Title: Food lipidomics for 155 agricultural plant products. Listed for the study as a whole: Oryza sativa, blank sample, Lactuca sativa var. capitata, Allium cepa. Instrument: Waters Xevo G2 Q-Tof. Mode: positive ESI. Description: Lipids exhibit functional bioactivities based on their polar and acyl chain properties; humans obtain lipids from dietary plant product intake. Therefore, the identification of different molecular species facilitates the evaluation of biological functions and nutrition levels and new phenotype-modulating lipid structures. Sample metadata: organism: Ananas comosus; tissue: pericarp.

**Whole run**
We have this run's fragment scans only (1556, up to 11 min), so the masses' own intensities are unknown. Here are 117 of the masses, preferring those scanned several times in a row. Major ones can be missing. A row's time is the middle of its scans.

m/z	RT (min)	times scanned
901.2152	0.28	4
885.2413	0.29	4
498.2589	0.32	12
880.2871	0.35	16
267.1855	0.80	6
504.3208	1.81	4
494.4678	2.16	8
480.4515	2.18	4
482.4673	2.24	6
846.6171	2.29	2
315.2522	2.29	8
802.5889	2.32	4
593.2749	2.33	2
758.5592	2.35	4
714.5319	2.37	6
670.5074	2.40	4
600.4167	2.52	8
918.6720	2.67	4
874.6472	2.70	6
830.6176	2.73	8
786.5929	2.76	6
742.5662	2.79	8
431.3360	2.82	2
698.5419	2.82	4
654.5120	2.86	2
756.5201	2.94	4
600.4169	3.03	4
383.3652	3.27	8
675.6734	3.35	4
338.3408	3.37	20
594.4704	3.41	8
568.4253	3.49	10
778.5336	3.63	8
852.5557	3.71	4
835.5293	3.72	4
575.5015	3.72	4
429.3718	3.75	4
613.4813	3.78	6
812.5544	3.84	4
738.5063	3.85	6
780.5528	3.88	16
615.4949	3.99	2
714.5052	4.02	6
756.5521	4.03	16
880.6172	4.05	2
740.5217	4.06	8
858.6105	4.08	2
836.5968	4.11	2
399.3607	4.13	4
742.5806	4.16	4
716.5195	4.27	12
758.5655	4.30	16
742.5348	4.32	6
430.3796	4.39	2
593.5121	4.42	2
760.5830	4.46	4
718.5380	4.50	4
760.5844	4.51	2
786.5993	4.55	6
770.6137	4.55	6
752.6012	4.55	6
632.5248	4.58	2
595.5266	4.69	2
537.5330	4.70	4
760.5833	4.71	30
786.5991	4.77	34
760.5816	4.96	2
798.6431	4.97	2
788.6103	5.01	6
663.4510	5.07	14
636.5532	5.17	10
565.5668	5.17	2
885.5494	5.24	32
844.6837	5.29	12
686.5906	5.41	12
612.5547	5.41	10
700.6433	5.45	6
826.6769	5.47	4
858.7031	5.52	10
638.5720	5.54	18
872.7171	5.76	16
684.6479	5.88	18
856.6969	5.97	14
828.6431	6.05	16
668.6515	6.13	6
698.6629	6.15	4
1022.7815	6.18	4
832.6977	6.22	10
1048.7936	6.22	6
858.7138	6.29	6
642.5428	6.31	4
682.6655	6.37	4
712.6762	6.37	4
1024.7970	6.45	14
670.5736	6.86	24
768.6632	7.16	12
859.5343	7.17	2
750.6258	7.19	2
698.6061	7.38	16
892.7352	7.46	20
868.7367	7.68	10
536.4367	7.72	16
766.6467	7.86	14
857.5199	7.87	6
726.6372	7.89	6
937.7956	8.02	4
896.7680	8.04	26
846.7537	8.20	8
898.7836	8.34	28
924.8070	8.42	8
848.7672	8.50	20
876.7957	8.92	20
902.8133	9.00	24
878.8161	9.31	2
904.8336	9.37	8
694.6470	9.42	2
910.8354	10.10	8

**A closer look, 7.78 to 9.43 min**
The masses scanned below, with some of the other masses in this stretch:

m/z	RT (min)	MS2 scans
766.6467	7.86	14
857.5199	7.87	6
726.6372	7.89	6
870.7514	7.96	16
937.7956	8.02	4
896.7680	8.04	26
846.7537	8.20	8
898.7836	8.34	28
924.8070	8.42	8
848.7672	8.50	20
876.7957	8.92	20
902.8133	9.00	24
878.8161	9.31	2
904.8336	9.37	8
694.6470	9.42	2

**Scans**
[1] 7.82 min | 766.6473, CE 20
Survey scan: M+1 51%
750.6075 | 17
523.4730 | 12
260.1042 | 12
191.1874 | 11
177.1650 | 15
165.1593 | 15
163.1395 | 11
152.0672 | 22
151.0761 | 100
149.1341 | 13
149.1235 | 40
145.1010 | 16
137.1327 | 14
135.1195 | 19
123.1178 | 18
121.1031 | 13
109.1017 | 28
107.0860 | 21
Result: Tentative composition C53H84NO2+. Another ion of the same compound would help confirm this.
Annotated peaks: 107.0860 C8H11+; 109.1017 C8H13+; 123.1178 C9H15+; 137.1327 C10H17+; 145.1010 C11H13+; 151.0761 C9H11O2+; 177.1650 C13H21+; 523.4730 C36H61NO+•

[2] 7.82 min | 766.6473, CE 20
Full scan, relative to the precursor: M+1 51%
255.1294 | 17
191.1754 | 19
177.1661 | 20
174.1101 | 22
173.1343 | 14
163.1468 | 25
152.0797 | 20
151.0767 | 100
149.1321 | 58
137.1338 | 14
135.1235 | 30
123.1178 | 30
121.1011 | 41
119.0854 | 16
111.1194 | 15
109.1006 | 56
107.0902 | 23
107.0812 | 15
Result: Tentative composition C53H84NO2+. Another ion of the same compound would help confirm this.

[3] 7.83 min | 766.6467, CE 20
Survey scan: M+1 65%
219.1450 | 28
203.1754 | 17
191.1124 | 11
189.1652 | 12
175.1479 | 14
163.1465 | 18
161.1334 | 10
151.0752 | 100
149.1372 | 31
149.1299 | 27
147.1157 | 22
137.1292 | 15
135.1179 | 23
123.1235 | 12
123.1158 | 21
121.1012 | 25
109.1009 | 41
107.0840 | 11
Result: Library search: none. No confident formula. Low-mass fragments fit 161.1334 C12H17+, 135.1179 C10H15+, 121.1012 C9H13+, 109.1009 C8H13+.

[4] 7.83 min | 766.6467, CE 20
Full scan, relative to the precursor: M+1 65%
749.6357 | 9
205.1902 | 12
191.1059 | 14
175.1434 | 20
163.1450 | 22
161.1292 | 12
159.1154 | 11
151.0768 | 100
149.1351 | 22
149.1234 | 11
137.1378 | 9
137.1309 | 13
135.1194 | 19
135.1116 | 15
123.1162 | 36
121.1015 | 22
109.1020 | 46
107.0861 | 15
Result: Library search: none. No confident formula. Low-mass fragments fit 135.1116 C5H15N2O2+, 123.1162 C9H15+, 121.1015 C9H13+, 109.1020 C8H13+, 107.0861 C8H11+.

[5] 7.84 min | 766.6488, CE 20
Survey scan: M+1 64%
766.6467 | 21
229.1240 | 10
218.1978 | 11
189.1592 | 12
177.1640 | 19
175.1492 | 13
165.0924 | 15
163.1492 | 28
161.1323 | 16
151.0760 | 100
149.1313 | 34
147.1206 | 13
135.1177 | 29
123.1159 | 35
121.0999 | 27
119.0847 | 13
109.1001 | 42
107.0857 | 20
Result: C53H84NO2+; most likely C53H80O2 as [M+NH4]+. No structure assigned.
Ranked candidates for C53H80O2 [M+NH4]+: Plastoquinone, CC(C)=CCCC(C)=CCCC(C)=CCCC(C)=CCCC(C)=CCCC(C)=CCCC(C)=CCCC(C)=CCCC(C)=CCC1=CC(=O)C(C)=C(C)C1=O 0.46; CC(C)=CCCC(C)=CCCC(C)=CCCC(C)=CCCC(C)=CCCC=C(C)CCC(C)=CCCC(C)=CCCC(C)=CCC1=CC(=O)C(C)=C(C)C1=O 0.04; none of these 0.50
Annotated peaks: 107.0857 C8H11+; 109.1001 C8H13+; 119.0847 C9H11+; 123.1159 C9H15+; 135.1177 C10H15+; 151.0760 C9H11O2+; 161.1323 C12H17+; 163.1492 C12H19+; 175.1492 C13H19+; 177.1640 C13H21+; 229.1240 C15H17O2+; 766.6467 C53H84NO2+ (precursor)

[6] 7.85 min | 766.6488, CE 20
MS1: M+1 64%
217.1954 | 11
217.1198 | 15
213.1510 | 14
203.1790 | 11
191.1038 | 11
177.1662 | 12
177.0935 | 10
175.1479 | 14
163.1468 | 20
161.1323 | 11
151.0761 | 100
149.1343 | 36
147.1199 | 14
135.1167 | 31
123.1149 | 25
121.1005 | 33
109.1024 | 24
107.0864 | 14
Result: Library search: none. No confident formula. Low-mass fragments fit 161.1323 C12H17+, 135.1167 C10H15+, 107.0864 C8H11+.

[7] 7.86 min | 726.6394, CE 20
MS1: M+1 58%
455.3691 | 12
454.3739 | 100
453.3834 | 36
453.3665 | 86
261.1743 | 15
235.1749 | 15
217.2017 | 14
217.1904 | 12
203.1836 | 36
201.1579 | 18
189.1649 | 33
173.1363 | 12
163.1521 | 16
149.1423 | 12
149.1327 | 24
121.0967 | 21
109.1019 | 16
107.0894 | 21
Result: Tentative composition C47H84NO4+. A better scan would help confirm this. Much of the strong signal is not assigned to this ion.

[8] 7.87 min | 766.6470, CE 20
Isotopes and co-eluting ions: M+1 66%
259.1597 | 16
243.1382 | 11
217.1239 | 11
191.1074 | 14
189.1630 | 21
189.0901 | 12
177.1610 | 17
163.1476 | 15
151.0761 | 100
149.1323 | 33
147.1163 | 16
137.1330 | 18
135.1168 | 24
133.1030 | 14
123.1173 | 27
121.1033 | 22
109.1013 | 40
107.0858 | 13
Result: C53H84NO2+; most likely C53H80O2 as [M+NH4]+. No structure assigned.
Ranked candidates for C53H80O2 [M+NH4]+: Plastoquinone, CC(C)=CCCC(C)=CCCC(C)=CCCC(C)=CCCC(C)=CCCC(C)=CCCC(C)=CCCC(C)=CCCC(C)=CCC1=CC(=O)C(C)=C(C)C1=O 0.46; CC(C)=CCCC(C)=CCCC(C)=CCCC(C)=CCCC(C)=CCCC=C(C)CCC(C)=CCCC(C)=CCCC(C)=CCC1=CC(=O)C(C)=C(C)C1=O 0.04; none of these 0.50
Annotated peaks: 107.0858 C8H11+; 109.1013 C8H13+; 123.1173 C9H15+; 135.1168 C10H15+; 137.1330 C10H17+; 147.1163 C11H15+; 149.1323 C11H17+; 151.0761 C9H11O2+; 163.1476 C12H19+; 189.0901 C12H13O2+; 189.1630 C14H21+; 191.1074 C12H15O2+; 217.1239 C14H17O2+; 243.1382 C16H19O2+

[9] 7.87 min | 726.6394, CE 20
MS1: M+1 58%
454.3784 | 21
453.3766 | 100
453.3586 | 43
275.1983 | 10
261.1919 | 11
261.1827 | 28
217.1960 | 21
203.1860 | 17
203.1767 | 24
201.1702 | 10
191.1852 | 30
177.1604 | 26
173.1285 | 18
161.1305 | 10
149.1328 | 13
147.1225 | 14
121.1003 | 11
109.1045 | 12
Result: Tentative composition C47H84NO4+. A better scan would help confirm this.

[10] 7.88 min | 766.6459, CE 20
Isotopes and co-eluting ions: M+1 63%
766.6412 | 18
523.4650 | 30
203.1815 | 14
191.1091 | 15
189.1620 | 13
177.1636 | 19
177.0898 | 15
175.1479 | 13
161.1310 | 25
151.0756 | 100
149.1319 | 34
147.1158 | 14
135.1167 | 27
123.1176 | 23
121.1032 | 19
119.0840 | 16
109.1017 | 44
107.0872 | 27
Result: Tentative composition C53H84NO2+. Another ion of the same compound would help confirm this.
Annotated peaks: 109.1017 C8H13+; 123.1176 C9H15+; 135.1167 C10H15+; 147.1158 C11H15+; 149.1319 C11H17+; 151.0756 C9H11O2+; 175.1479 C13H19+; 177.0898 C11H13O2+; 177.1636 C13H21+; 766.6412 C53H84NO2+ (precursor)

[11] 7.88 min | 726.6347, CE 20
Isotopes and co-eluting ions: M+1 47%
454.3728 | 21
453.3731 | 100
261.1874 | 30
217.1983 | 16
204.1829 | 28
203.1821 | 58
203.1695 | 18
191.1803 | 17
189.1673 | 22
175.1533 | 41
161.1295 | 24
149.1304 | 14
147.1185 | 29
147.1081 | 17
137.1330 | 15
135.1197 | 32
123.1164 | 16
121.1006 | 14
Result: Tentative composition C47H84NO4+. Much of the strong signal is not assigned to this ion.

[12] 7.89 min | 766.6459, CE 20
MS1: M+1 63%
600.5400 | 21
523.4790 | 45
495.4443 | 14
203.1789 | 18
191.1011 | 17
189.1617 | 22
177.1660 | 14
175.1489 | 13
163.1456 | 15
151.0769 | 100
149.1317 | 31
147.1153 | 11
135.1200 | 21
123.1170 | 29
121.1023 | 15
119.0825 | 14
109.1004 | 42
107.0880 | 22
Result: Tentative composition C53H84NO2+. Another ion of the same compound would help confirm this. Much of the strong signal is not assigned to this ion.

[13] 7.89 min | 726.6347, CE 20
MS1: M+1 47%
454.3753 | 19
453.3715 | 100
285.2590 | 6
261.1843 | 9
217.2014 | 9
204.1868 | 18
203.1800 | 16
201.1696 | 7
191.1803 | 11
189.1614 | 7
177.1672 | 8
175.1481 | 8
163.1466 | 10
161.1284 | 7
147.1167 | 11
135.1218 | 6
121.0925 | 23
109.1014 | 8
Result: Tentative composition C47H84NO4+.
Ranked candidates for C47H80O4 [M+NH4]+: CCCCCCCCCCCCCCCC(=O)OC1CCC2(C)C(CCC3(C)C2CC=C2C4CC(C)(C)CCC4(C(=O)OC)CCC23C)C1(C)C 0.10; none of these 0.90
Annotated peaks: 109.1014 C8H13+; 147.1167 C11H15+; 175.1481 C13H19+; 191.1803 C14H23+; 203.1800 C15H23+; 204.1868 C15H24+•; 261.1843 C17H25O2+; 285.2590 C21H33+; 453.3715 C31H49O2+

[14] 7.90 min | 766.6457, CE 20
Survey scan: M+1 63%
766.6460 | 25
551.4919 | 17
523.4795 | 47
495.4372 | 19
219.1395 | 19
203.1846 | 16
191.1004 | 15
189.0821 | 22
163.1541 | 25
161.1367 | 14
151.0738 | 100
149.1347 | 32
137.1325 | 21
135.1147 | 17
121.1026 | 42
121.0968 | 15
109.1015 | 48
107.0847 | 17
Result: Tentative composition C53H84NO2+. Another ion of the same compound would help confirm this. Much of the strong signal is not assigned to this ion.

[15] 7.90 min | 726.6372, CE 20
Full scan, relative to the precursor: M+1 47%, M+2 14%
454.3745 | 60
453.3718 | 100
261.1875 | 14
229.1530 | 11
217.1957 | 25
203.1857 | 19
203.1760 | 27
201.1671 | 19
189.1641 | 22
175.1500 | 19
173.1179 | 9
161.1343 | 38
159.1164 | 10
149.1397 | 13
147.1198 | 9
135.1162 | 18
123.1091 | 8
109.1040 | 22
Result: Tentative composition C47H84NO4+. Much of the strong signal is not assigned to this ion.

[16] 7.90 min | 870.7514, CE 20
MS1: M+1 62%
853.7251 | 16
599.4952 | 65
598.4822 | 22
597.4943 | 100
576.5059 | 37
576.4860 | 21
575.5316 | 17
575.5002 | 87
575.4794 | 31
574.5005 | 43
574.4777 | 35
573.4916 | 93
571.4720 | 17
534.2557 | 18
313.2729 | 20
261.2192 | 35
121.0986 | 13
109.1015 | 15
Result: Composition C55H100NO6+; not identified further. Likely class: Glycerolipids.
Annotated peaks: 109.1015 C8H13+; 313.2729 C19H37O3+; 571.4720 C37H63O4+; 573.4916 C37H65O4+; 574.5005 C33H68NO6+; 575.5002 C37H67O4+; 598.4822 C38H64NO4+; 599.4952 C38H65NO4+•; 853.7251 C55H97O6+ (NH3 lost)

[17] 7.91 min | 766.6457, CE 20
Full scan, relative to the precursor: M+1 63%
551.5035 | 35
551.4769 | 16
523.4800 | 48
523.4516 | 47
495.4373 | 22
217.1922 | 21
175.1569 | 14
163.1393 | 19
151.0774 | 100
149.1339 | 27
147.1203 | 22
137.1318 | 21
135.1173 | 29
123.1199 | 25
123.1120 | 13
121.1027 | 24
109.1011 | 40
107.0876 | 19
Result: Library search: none. No confident formula. Low-mass fragments fit 135.1173 C10H15+, 109.1011 C8H13+.

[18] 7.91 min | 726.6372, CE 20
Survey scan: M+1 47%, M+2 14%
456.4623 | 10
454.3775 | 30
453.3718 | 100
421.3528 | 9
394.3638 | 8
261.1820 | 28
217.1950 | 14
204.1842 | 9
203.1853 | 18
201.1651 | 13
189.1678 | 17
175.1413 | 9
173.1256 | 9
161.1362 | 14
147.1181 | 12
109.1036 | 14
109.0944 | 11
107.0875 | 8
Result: C47H84NO4+; most likely C47H80O4 as [M+NH4]+. No structure assigned.

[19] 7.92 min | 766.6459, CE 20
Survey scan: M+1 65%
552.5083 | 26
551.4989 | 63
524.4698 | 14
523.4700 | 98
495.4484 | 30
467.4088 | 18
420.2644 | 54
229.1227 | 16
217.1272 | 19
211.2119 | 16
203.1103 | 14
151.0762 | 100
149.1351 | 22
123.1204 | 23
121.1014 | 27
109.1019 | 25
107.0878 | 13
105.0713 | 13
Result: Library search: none. No confident formula. Low-mass fragments fit 121.1014 C9H13+, 109.1019 C8H13+.

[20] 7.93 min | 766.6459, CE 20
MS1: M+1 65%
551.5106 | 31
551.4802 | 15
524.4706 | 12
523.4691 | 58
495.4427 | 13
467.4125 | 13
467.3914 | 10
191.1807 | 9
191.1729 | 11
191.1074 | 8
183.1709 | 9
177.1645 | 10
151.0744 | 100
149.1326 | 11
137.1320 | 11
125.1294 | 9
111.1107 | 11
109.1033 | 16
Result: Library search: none. No confident formula. Low-mass fragments fit 149.1326 C11H17+, 137.1320 C10H17+.

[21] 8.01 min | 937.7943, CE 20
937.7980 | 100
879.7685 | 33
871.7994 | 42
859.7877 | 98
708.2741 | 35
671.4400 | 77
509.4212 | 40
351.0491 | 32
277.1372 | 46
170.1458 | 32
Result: Composition C59H105N2O6+; not identified further. Another ion of the same compound would help confirm this.

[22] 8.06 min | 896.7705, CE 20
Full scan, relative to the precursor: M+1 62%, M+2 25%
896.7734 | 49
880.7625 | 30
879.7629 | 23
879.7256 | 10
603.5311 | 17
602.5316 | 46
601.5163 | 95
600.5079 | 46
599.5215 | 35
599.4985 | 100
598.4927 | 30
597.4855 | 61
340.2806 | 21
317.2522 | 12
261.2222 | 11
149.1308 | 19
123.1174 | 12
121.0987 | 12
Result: Composition C57H102NO6+; not identified further. Likely class: Glycerolipids.
Annotated peaks: 123.1174 C9H15+; 261.2222 C18H29O+; 597.4855 C39H65O4+; 598.4927 C39H66O4+•; 599.5215 C36H71O6+; 600.5079 C39H68O4+•; 601.5163 C39H69O4+; 602.5316 C35H72NO6+; 603.5311 C39H71O4+; 879.7629 C57H101NO5+•; 896.7734 C57H102NO6+ (precursor)

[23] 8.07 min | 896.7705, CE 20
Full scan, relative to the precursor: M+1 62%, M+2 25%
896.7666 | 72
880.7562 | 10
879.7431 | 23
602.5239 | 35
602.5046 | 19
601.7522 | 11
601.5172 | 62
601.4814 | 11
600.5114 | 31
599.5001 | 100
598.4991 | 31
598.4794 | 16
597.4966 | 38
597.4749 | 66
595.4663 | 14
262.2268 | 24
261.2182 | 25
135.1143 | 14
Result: Composition C57H102NO6+; not identified further. Likely class: Glycerolipids. A better scan would help confirm this.
Annotated peaks: 597.4749 C38H63NO4+•; 598.4991 C39H66O4+•; 599.5001 C39H67O4+; 600.5114 C39H68O4+•; 601.4814 C38H65O5+; 601.5172 C39H69O4+; 602.5239 C39H70O4+•; 879.7431 C57H99O6+ (NH3 lost); 896.7666 C57H102NO6+ (precursor)

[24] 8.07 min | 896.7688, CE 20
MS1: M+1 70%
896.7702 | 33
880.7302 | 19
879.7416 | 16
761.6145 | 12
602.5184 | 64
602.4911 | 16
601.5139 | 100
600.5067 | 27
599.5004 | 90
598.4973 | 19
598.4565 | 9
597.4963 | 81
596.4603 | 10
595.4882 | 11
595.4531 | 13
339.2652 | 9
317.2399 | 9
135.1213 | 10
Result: Composition C57H102NO6+; not identified further. Likely class: Glycerolipids. A better scan would help confirm this.
Annotated peaks: 599.5004 C39H67O4+; 602.4911 C38H66O5+•; 602.5184 C38H68NO4+; 879.7416 C57H99O6+ (NH3 lost); 896.7702 C57H102NO6+ (precursor)

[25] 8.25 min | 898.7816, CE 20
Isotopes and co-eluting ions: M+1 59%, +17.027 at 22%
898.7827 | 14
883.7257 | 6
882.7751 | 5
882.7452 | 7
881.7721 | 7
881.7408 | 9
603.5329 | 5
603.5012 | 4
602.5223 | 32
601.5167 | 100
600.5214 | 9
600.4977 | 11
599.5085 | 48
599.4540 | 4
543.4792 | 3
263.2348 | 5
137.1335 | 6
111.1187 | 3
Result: Composition C57H104NO6+; not identified further. Likely class: Glycerolipids.
Annotated peaks: 137.1335 C10H17+; 600.4977 C38H66NO4+; 600.5214 C35H70NO6+; 601.5167 C39H69O4+; 603.5012 C38H67O5+; 603.5329 C39H71O4+; 898.7827 C57H104NO6+ (precursor)

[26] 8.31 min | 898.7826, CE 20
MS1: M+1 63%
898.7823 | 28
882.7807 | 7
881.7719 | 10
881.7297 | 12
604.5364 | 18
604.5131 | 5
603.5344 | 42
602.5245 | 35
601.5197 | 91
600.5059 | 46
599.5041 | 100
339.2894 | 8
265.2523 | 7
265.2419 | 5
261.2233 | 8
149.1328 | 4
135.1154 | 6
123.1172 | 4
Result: triacylglycerol; TG 54:5; C57H100O6; [M+NH4]+.
Annotated peaks: 123.1172 C9H15+; 149.1328 C11H17+; 265.2523 C18H33O+; 339.2894 C21H39O3+; 599.5041 C39H67O4+; 601.5197 C39H69O4+; 603.5344 C39H71O4+; 898.7823 C57H104NO6+ (precursor)

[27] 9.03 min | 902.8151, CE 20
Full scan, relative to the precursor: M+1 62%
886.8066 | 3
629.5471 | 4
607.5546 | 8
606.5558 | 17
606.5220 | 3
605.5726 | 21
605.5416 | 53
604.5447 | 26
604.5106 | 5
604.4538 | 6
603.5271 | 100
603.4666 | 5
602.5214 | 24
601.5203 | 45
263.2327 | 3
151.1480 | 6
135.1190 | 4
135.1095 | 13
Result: Composition C57H108NO6+; not identified further. Likely class: Glycerolipids.
Annotated peaks: 151.1480 C11H19+; 601.5203 C39H69O4+; 604.5447 C39H72O4+•; 605.5416 C38H71NO4+•

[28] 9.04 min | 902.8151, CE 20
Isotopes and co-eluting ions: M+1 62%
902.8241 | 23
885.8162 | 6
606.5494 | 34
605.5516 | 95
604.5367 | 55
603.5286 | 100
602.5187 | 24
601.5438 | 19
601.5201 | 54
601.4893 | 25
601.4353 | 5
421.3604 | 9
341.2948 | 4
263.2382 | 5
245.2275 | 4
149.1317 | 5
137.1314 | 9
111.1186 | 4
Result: Composition C57H108NO6+; not identified further. Likely class: Glycerolipids.
Annotated peaks: 137.1314 C10H17+; 149.1317 C11H17+; 263.2382 C18H31O+; 601.5201 C39H69O4+; 602.5187 C38H68NO4+; 605.5516 C39H73O4+; 606.5494 C38H72NO4+; 902.8241 C57H108NO6+ (precursor)

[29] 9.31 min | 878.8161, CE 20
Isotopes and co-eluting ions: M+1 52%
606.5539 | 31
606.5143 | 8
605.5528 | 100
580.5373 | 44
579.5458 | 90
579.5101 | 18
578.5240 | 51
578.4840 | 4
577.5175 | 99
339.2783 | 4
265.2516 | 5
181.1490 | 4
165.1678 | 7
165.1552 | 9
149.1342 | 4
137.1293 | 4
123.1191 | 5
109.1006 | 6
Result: C55H108NO6+; most likely C55H104O6 as [M+NH4]+. No structure assigned. Likely class: Glycerolipids. A better scan would help confirm this.
Annotated peaks: 109.1006 C8H13+; 265.2516 C18H33O+; 577.5175 C37H69O4+; 605.5528 C39H73O4+

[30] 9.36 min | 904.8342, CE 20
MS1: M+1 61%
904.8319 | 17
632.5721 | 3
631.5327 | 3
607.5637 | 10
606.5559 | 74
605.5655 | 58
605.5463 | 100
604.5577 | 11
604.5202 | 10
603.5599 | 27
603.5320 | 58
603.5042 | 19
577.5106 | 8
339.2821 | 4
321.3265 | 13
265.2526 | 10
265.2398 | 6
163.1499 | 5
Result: Tentative composition C57H110NO6+.
Annotated peaks: 265.2526 C18H33O+; 603.5320 C39H71O4+; 605.5463 C39H73O4+; 607.5637 C39H75O4+; 904.8319 C57H110NO6+ (precursor)

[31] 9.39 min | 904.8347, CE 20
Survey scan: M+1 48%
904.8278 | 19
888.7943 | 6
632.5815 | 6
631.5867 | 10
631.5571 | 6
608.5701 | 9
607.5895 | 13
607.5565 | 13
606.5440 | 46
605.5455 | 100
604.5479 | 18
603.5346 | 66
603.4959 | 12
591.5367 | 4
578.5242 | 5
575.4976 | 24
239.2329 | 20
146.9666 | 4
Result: Tentative composition C57H110NO6+. Likely class: Glycerolipids.
Annotated peaks: 591.5367 C38H71O4+; 603.5346 C39H71O4+; 604.5479 C35H74NO6+; 606.5440 C38H72NO4+; 631.5867 C38H79O6+; 632.5815 C37H78NO6+; 904.8278 C57H110NO6+ (precursor)

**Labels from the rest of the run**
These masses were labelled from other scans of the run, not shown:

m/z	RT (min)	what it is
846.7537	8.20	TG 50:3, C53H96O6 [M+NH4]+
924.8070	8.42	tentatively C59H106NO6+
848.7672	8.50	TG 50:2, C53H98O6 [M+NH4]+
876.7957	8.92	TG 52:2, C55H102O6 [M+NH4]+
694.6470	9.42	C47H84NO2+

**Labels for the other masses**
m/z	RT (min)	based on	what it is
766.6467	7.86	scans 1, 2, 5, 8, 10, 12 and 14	probably C53H80O2 [M+NH4]+
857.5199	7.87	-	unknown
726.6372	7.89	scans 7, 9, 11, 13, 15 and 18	probably C47H80O4 [M+NH4]+
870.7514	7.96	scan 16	C55H100NO6+
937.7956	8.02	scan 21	probably C59H105N2O6+
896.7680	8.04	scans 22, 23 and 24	C57H102NO6+
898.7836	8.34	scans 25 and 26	TG 54:5, C57H100O6 [M+NH4]+
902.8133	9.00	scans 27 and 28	C57H108NO6+
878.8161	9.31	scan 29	probably C55H104O6 [M+NH4]+
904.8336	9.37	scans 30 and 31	tentatively C57H110NO6+